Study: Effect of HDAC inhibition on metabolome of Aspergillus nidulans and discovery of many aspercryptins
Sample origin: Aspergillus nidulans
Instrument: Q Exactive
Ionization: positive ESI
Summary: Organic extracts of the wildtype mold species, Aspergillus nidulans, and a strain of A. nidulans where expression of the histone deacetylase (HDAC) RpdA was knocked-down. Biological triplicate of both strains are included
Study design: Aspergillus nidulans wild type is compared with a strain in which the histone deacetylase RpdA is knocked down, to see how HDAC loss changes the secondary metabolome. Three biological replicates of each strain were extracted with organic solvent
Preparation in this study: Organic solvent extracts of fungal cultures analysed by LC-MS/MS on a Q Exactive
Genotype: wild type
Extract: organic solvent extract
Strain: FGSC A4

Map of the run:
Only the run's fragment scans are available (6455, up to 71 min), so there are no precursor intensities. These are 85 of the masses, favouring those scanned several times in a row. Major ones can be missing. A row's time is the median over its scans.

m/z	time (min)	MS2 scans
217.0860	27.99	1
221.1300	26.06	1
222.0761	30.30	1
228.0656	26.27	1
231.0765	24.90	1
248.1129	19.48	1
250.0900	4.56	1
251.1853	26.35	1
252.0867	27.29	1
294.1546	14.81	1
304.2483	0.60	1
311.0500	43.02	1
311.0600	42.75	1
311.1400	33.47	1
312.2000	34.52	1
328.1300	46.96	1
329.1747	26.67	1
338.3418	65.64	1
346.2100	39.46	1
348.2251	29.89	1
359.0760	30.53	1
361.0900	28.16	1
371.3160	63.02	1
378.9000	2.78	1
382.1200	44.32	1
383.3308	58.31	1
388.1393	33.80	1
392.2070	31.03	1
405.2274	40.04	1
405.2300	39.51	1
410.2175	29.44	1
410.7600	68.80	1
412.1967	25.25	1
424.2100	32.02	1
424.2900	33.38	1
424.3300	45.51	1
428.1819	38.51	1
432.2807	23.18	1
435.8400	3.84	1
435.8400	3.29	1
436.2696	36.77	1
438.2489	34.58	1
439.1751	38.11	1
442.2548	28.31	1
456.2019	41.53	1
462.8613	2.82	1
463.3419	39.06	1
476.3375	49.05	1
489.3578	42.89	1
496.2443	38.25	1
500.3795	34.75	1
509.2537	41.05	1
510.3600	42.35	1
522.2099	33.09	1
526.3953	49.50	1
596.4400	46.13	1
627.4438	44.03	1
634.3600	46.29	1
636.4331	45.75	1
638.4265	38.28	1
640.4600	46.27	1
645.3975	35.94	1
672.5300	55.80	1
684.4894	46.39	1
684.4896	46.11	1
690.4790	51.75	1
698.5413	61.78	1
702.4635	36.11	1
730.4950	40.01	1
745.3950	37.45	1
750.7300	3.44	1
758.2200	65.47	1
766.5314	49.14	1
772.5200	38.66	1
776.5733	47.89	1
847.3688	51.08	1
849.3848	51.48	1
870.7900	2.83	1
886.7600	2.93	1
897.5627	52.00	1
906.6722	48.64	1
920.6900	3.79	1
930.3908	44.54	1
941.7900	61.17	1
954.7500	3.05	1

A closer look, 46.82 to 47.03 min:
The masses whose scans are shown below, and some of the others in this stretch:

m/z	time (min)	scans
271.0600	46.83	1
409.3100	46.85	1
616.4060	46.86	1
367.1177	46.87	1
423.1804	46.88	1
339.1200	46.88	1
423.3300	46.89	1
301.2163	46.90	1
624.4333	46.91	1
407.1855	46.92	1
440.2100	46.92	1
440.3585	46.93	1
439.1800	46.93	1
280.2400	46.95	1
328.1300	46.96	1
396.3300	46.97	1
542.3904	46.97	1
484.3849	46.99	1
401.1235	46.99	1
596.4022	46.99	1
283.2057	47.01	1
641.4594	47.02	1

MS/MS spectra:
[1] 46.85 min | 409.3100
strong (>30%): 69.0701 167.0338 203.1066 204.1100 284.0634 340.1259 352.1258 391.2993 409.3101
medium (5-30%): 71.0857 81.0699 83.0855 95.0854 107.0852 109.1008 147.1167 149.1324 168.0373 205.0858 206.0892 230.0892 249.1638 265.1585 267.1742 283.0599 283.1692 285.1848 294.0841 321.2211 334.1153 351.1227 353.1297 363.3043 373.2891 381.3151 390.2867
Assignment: Best ion formula, uncertain: C28H41O2+.

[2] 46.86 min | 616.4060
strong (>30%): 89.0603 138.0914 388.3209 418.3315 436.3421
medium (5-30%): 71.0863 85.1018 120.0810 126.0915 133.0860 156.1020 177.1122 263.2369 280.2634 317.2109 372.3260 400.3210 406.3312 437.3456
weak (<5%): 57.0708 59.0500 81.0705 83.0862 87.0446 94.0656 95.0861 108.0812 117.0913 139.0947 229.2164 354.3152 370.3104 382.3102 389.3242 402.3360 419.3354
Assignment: C32H58NO10+; most likely C32H57NO10 as [M+H]+. No structure assigned.
Assigned peaks:
  m/z 436.3421 C26H46NO4+
  m/z 418.3315 C26H44NO3+
  m/z 406.3312 C25H44NO3+
  m/z 388.3209 C25H42NO2+
  m/z 372.3260 C25H42NO+
  m/z 317.2109 C20H29O3+
  m/z 280.2634 C18H34NO+
  m/z 263.2369 C18H31O+
  m/z 177.1122 C8H17O4+
  m/z 156.1020 C8H14NO2+
  m/z 138.0914 C8H12NO+
  m/z 133.0860 C6H13O3+
  m/z 126.0915 C7H12NO+
  m/z 120.0810 C8H10N+
  m/z 89.0603 C4H9O2+
  m/z 85.1018 C6H13+
  m/z 71.0863 C5H11+

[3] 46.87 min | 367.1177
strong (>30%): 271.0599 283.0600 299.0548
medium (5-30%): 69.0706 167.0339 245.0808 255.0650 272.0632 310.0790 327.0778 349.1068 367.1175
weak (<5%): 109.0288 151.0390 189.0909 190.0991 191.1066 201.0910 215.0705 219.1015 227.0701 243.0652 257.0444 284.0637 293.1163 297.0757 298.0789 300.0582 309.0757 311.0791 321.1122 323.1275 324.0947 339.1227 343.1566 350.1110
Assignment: The ion is C21H19O6+.
Assigned peaks:
  m/z 367.1175 C21H19O6+ precursor
  m/z 349.1068 C21H17O5+
  m/z 339.1227 C20H19O5+
  m/z 323.1275 C20H19O4+
  m/z 321.1122 C20H17O4+
  m/z 299.0548 C16H11O6+
  m/z 283.0600 C16H11O5+
  m/z 271.0599 C15H11O5+
  m/z 255.0650 C15H11O4+
  m/z 245.0808 C14H13O4+
  m/z 167.0339 C8H7O4+
  m/z 151.0390 C8H7O3+
  m/z 69.0706 C5H9+

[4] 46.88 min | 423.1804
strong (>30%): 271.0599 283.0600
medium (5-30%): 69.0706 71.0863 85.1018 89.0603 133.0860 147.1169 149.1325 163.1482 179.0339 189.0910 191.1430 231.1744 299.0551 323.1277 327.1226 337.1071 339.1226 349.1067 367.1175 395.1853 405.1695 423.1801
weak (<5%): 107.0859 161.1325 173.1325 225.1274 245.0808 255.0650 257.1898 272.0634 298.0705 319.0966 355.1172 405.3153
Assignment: The ion is C25H27O6+.
Assigned peaks:
  m/z 423.1801 C25H27O6+ precursor
  m/z 405.1695 C25H25O5+
  m/z 395.1853 C24H27O5+
  m/z 367.1175 C21H19O6+
  m/z 355.1172 C20H19O6+
  m/z 349.1067 C21H17O5+
  m/z 339.1226 C20H19O5+
  m/z 337.1071 C20H17O5+
  m/z 327.1226 C19H19O5+
  m/z 323.1277 C20H19O4+
  m/z 299.0551 C16H11O6+
  m/z 283.0600 C16H11O5+
  m/z 271.0599 C15H11O5+
  m/z 255.0650 C15H11O4+
  m/z 245.0808 C14H13O4+
  m/z 191.1430 C13H19O+
  m/z 189.0910 C12H13O2+
  m/z 179.0339 C9H7O4+
  m/z 163.1482 C12H19+
  m/z 161.1325 C12H17+
  m/z 149.1325 C11H17+
  m/z 147.1169 C11H15+
  m/z 85.1018 C6H13+
  m/z 71.0863 C5H11+
  m/z 69.0706 C5H9+

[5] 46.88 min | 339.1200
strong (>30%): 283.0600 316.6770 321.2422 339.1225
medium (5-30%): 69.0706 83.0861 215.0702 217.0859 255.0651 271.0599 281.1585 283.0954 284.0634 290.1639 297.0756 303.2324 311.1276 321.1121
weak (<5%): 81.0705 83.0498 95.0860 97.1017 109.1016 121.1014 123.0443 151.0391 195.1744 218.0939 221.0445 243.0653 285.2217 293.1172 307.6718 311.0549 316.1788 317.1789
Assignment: Small ions: 97.1017 C7H13+, 95.0860 C7H11+, 83.0861 C6H11+, 83.0498 C5H7O+, 69.0706 C5H9+.

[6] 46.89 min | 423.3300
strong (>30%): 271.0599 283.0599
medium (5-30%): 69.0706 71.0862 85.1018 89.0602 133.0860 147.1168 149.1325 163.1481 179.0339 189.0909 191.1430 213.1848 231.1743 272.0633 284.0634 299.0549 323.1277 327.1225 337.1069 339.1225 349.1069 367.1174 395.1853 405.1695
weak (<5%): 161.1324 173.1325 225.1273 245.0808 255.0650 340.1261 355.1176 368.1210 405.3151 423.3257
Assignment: Small ions: 163.1481 C12H19+, 149.1325 C11H17+, 147.1168 C11H15+, 89.0602 C4H9O2+, 85.1018 C6H13+, 71.0862 C5H11+, 69.0706 C5H9+. Commonly read as 89.0602 (polyethylene glycol unit), though other structures fit.

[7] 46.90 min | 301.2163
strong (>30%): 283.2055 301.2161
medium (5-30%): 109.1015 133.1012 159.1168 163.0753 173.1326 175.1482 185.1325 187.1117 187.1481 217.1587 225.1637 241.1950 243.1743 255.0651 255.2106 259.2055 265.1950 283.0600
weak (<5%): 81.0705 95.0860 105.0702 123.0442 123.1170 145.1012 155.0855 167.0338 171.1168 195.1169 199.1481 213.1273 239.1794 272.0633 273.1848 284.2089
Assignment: The ion is C20H29O2+.
Assigned peaks:
  m/z 301.2161 C20H29O2+ precursor
  m/z 283.2055 C20H27O+
  m/z 273.1848 C18H25O2+
  m/z 265.1950 C20H25+
  m/z 259.2055 C18H27O+
  m/z 255.2106 C19H27+
  m/z 243.1743 C17H23O+
  m/z 241.1950 C18H25+
  m/z 239.1794 C18H23+
  m/z 225.1637 C17H21+
  m/z 217.1587 C15H21O+
  m/z 213.1273 C15H17O+
  m/z 199.1481 C15H19+
  m/z 187.1481 C14H19+
  m/z 187.1117 C13H15O+
  m/z 185.1325 C14H17+
  m/z 175.1482 C13H19+
  m/z 173.1326 C13H17+
  m/z 171.1168 C13H15+
  m/z 163.0753 C10H11O2+
  m/z 159.1168 C12H15+
  m/z 155.0855 C12H11+
  m/z 145.1012 C11H13+
  m/z 133.1012 C10H13+
  m/z 123.1170 C9H15+
  m/z 123.0442 C7H7O2+
  m/z 109.1015 C8H13+
  m/z 105.0702 C8H9+
  m/z 95.0860 C7H11+
  m/z 81.0705 C6H9+

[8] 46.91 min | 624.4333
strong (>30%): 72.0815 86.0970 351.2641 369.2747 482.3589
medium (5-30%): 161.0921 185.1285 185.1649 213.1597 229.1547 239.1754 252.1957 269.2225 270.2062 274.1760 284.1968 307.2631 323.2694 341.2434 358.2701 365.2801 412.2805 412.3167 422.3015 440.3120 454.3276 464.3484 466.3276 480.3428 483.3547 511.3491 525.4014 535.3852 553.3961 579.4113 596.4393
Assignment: Tentatively emericellamide F, CCCCCCCCC(C)C1CC(=O)NCC(=O)NC(C(C)C)C(=O)NC(CC(C)C)C(=O)NC(C)C(=O)NC(C)C(=O)O1 or a related isomer (C32H57N5O7, [M+H]+).
Assigned peaks:
  m/z 596.4393 C31H58N5O6+
  m/z 579.4113 C31H55N4O6+
  m/z 553.3961 C29H53N4O6+
  m/z 535.3852 C29H51N4O5+
  m/z 525.4014 C28H53N4O5+
  m/z 511.3491 C26H47N4O6+
  m/z 483.3547 C25H47N4O5+
  m/z 482.3589 C26H48N3O5+
  m/z 466.3276 C25H44N3O5+
  m/z 464.3484 C26H46N3O4+
  m/z 454.3276 C24H44N3O5+
  m/z 440.3120 C23H42N3O5+
  m/z 422.3015 C23H40N3O4+
  m/z 412.3167 C22H42N3O4+
  m/z 412.2805 C21H38N3O5+
  m/z 369.2747 C20H37N2O4+
  m/z 365.2801 C21H37N2O3+
  m/z 358.2701 C18H36N3O4+
  m/z 341.2434 C18H33N2O4+
  m/z 323.2694 C19H35N2O2+
  m/z 307.2631 C20H35O2+
  m/z 284.1968 C14H26N3O3+
  m/z 274.1760 C12H24N3O4+
  m/z 270.2062 C15H28NO3+
  m/z 269.2225 C15H29N2O2+
  m/z 252.1957 C15H26NO2+
  m/z 239.1754 C13H23N2O2+
  m/z 229.1547 C11H21N2O3+
  m/z 213.1597 C11H21N2O2+
  m/z 185.1649 C10H21N2O+
  m/z 185.1285 C9H17N2O2+
  m/z 161.0921 C6H13N2O3+
  m/z 86.0970 C5H12N+
  m/z 72.0815 C4H10N+
Possible structures for C32H57N5O7 [M+H]+ (probability):
  emericellamide F, CCCCCCCCC(C)C1CC(=O)NCC(=O)NC(C(C)C)C(=O)NC(CC(C)C)C(=O)NC(C)C(=O)NC(C)C(=O)O1 (24%)
  emericellamide E, CCCCCCCCCC1OC(=O)C(C)NC(=O)C(C)NC(=O)C(CC(C)C)NC(=O)C(C(C)C)NC(=O)CNC(=O)C1C (11%)
  other (65%)

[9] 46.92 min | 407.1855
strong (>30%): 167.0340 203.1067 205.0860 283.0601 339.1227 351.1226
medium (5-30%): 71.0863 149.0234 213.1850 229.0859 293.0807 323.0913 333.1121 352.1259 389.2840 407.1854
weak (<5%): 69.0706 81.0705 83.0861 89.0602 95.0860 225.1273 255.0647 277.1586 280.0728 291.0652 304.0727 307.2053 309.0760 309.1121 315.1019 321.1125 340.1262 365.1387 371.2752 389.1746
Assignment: The ion is C25H27O5+.
Assigned peaks:
  m/z 407.1854 C25H27O5+ precursor
  m/z 351.1226 C21H19O5+
  m/z 339.1227 C20H19O5+
  m/z 333.1121 C21H17O4+
  m/z 323.0913 C19H15O5+
  m/z 293.0807 C18H13O4+
  m/z 283.0601 C16H11O5+
  m/z 229.0859 C14H13O3+
  m/z 205.0860 C12H13O3+
  m/z 203.1067 C13H15O2+
  m/z 167.0340 C8H7O4+
  m/z 149.0234 C8H5O3+
  m/z 71.0863 C5H11+
  m/z 69.0706 C5H9+

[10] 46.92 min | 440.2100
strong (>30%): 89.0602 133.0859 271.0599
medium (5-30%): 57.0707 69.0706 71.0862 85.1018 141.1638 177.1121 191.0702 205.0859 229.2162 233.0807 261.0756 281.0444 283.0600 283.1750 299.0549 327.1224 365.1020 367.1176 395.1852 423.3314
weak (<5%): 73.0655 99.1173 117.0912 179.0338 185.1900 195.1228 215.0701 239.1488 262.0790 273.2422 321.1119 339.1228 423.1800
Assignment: Small ions: 141.1638 C10H21+, 89.0602 C4H9O2+, 85.1018 C6H13+, 71.0862 C5H11+, 69.0706 C5H9+, 57.0707 C4H9+. Commonly read as 89.0602 (polyethylene glycol unit), though other structures fit. Formula candidates: C22H34NO6S+, score 0.33.

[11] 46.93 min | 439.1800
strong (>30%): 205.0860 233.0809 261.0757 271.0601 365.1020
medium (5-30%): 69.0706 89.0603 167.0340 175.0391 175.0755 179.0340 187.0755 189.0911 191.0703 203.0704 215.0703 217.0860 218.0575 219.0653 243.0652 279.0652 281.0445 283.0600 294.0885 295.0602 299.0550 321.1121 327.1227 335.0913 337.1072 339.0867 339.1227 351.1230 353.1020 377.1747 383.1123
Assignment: Reads as metal adduct ion.

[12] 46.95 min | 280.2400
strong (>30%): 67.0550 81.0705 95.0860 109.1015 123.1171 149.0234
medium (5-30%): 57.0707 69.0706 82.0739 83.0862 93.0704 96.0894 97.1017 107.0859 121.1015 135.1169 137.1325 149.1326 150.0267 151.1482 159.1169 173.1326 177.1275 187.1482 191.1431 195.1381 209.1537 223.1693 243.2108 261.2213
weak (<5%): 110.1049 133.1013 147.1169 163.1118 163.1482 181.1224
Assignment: Small ions: 151.1482 C11H19+, 149.1326 C11H17+, 137.1325 C10H17+, 135.1169 C10H15+, 123.1171 C9H15+, 121.1015 C9H13+, 109.1015 C8H13+, 107.0859 C8H11+, 97.1017 C7H13+, 95.0860 C7H11+, 93.0704 C7H9+, 83.0862 C6H11+, 81.0705 C6H9+, 69.0706 C5H9+, 67.0550 C5H7+, 57.0707 C4H9+.

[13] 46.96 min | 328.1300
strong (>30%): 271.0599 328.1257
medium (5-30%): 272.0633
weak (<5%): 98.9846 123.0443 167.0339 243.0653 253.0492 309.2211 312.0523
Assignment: Formula candidates: C17H18N3O4+, score 0.33.

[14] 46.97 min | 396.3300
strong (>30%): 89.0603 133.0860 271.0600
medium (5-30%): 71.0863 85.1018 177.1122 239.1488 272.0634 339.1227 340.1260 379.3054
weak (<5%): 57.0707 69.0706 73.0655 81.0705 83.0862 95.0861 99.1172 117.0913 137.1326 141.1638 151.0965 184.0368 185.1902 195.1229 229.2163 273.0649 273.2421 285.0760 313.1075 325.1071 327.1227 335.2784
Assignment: Losses from the precursor: NH3 to 379.3054. Small ions: 89.0603 C4H9O2+, 85.1018 C6H13+, 71.0863 C5H11+. Commonly read as 89.0603 (polyethylene glycol unit), though other structures fit.

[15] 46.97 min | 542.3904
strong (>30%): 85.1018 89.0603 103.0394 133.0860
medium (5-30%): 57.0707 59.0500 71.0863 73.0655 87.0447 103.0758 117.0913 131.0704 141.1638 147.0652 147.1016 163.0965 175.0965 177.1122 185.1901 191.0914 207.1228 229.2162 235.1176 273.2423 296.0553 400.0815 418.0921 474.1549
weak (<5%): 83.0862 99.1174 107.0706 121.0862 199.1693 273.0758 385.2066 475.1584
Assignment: Tentatively CCCCCCCCCCOCCOCCOCCOCCOCCOCCOCCOCC(=O)O or a related isomer (C26H52O10, [M+NH4]+). Likely class: Carboxylic acids and derivatives.
Assigned peaks:
  m/z 385.2066 C16H33O10+
  m/z 273.2423 C16H33O3+
  m/z 235.1176 C10H19O6+
  m/z 229.2162 C14H29O2+
  m/z 207.1228 C9H19O5+
  m/z 191.0914 C8H15O5+
  m/z 185.1901 C12H25O+
  m/z 177.1122 C8H17O4+
  m/z 175.0965 C8H15O4+
  m/z 163.0965 C7H15O4+
  m/z 147.1016 C7H15O3+
  m/z 147.0652 C6H11O4+
  m/z 141.1638 C10H21+
  m/z 133.0860 C6H13O3+
  m/z 131.0704 C6H11O3+
  m/z 117.0913 C6H13O2+
  m/z 103.0758 C5H11O2+
  m/z 103.0394 C4H7O3+
  m/z 99.1174 C7H15+
  m/z 89.0603 C4H9O2+
  m/z 87.0447 C4H7O2+
  m/z 85.1018 C6H13+
  m/z 83.0862 C6H11+
  m/z 73.0655 C4H9O+
  m/z 71.0863 C5H11+
  m/z 59.0500 C3H7O+
  m/z 57.0707 C4H9+

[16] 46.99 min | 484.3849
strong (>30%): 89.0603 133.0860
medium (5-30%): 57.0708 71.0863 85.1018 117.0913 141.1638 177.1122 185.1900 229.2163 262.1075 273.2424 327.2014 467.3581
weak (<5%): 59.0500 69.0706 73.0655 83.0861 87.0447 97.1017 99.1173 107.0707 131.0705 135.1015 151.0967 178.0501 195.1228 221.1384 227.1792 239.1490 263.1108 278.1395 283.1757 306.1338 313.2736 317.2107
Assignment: Tentatively CCCCCCCCCCOCCOCCOCCOCCOCCOCCOCCO or a related isomer (C24H50O8, [M+NH4]+). Likely class: Organooxygen compounds.
Assigned peaks:
  m/z 467.3581 C24H51O8+
  m/z 327.2014 C14H31O8+
  m/z 229.2163 C14H29O2+
  m/z 221.1384 C10H21O5+
  m/z 185.1900 C12H25O+
  m/z 177.1122 C8H17O4+
  m/z 141.1638 C10H21+
  m/z 133.0860 C6H13O3+
  m/z 117.0913 C6H13O2+
  m/z 89.0603 C4H9O2+
  m/z 85.1018 C6H13+
  m/z 73.0655 C4H9O+
  m/z 71.0863 C5H11+
  m/z 57.0708 C4H9+

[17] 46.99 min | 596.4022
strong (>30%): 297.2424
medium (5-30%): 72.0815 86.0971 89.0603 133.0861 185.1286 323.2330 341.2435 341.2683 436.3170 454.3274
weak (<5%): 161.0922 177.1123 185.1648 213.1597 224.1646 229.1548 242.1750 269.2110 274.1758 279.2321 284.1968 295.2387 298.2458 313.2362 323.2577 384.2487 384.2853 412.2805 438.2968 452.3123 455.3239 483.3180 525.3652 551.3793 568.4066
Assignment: C30H54N5O7+; most likely C30H53N5O7 as [M+H]+. No structure assigned.
Assigned peaks:
  m/z 525.3652 C27H49N4O6+
  m/z 454.3274 C24H44N3O5+
  m/z 436.3170 C24H42N3O4+
  m/z 412.2805 C21H38N3O5+
  m/z 341.2435 C18H33N2O4+
  m/z 323.2330 C18H31N2O3+
  m/z 297.2424 C18H33O3+
  m/z 224.1646 C13H22NO2+
  m/z 213.1597 C11H21N2O2+
  m/z 185.1286 C9H17N2O2+
  m/z 161.0922 C6H13N2O3+
  m/z 86.0971 C5H12N+
  m/z 72.0815 C4H10N+

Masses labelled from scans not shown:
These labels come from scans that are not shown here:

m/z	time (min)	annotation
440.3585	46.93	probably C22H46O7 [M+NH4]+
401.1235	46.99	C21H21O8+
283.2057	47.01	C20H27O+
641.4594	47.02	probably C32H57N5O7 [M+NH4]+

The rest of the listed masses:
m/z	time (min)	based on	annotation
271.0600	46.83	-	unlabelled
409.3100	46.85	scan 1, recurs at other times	tentatively C28H41O2+ (perhaps background, or a peak's tail)
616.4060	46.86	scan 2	probably C32H57NO10 [M+H]+
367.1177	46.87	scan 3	C21H19O6+
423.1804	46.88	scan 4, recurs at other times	C25H27O6+ (perhaps background, or a peak's tail)
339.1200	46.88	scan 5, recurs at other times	unlabelled (perhaps background, or a peak's tail)
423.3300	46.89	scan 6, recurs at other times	unlabelled (perhaps background, or a peak's tail)
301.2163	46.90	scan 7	C20H29O2+
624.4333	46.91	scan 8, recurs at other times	tentatively emericellamide F or an isomer, C32H57N5O7 [M+H]+ (perhaps background, or a peak's tail)
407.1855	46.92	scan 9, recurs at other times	C25H27O5+ (perhaps background, or a peak's tail)
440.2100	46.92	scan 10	unlabelled
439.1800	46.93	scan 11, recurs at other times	probably a metal adduct ion (perhaps background, or a peak's tail)
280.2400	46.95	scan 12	unlabelled
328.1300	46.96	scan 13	unlabelled
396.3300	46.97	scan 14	unlabelled
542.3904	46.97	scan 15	tentatively CCCCCCCCCCOCCOCCOCCOCCOCCOCCOCCOCC(=O)O or an isomer, C26H52O10 [M+NH4]+, usually a lab contaminant
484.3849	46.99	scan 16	tentatively CCCCCCCCCCOCCOCCOCCOCCOCCOCCOCCO or an isomer, C24H50O8 [M+NH4]+, usually a lab contaminant
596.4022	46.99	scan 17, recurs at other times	probably C30H53N5O7 [M+H]+ (perhaps background, or a peak's tail)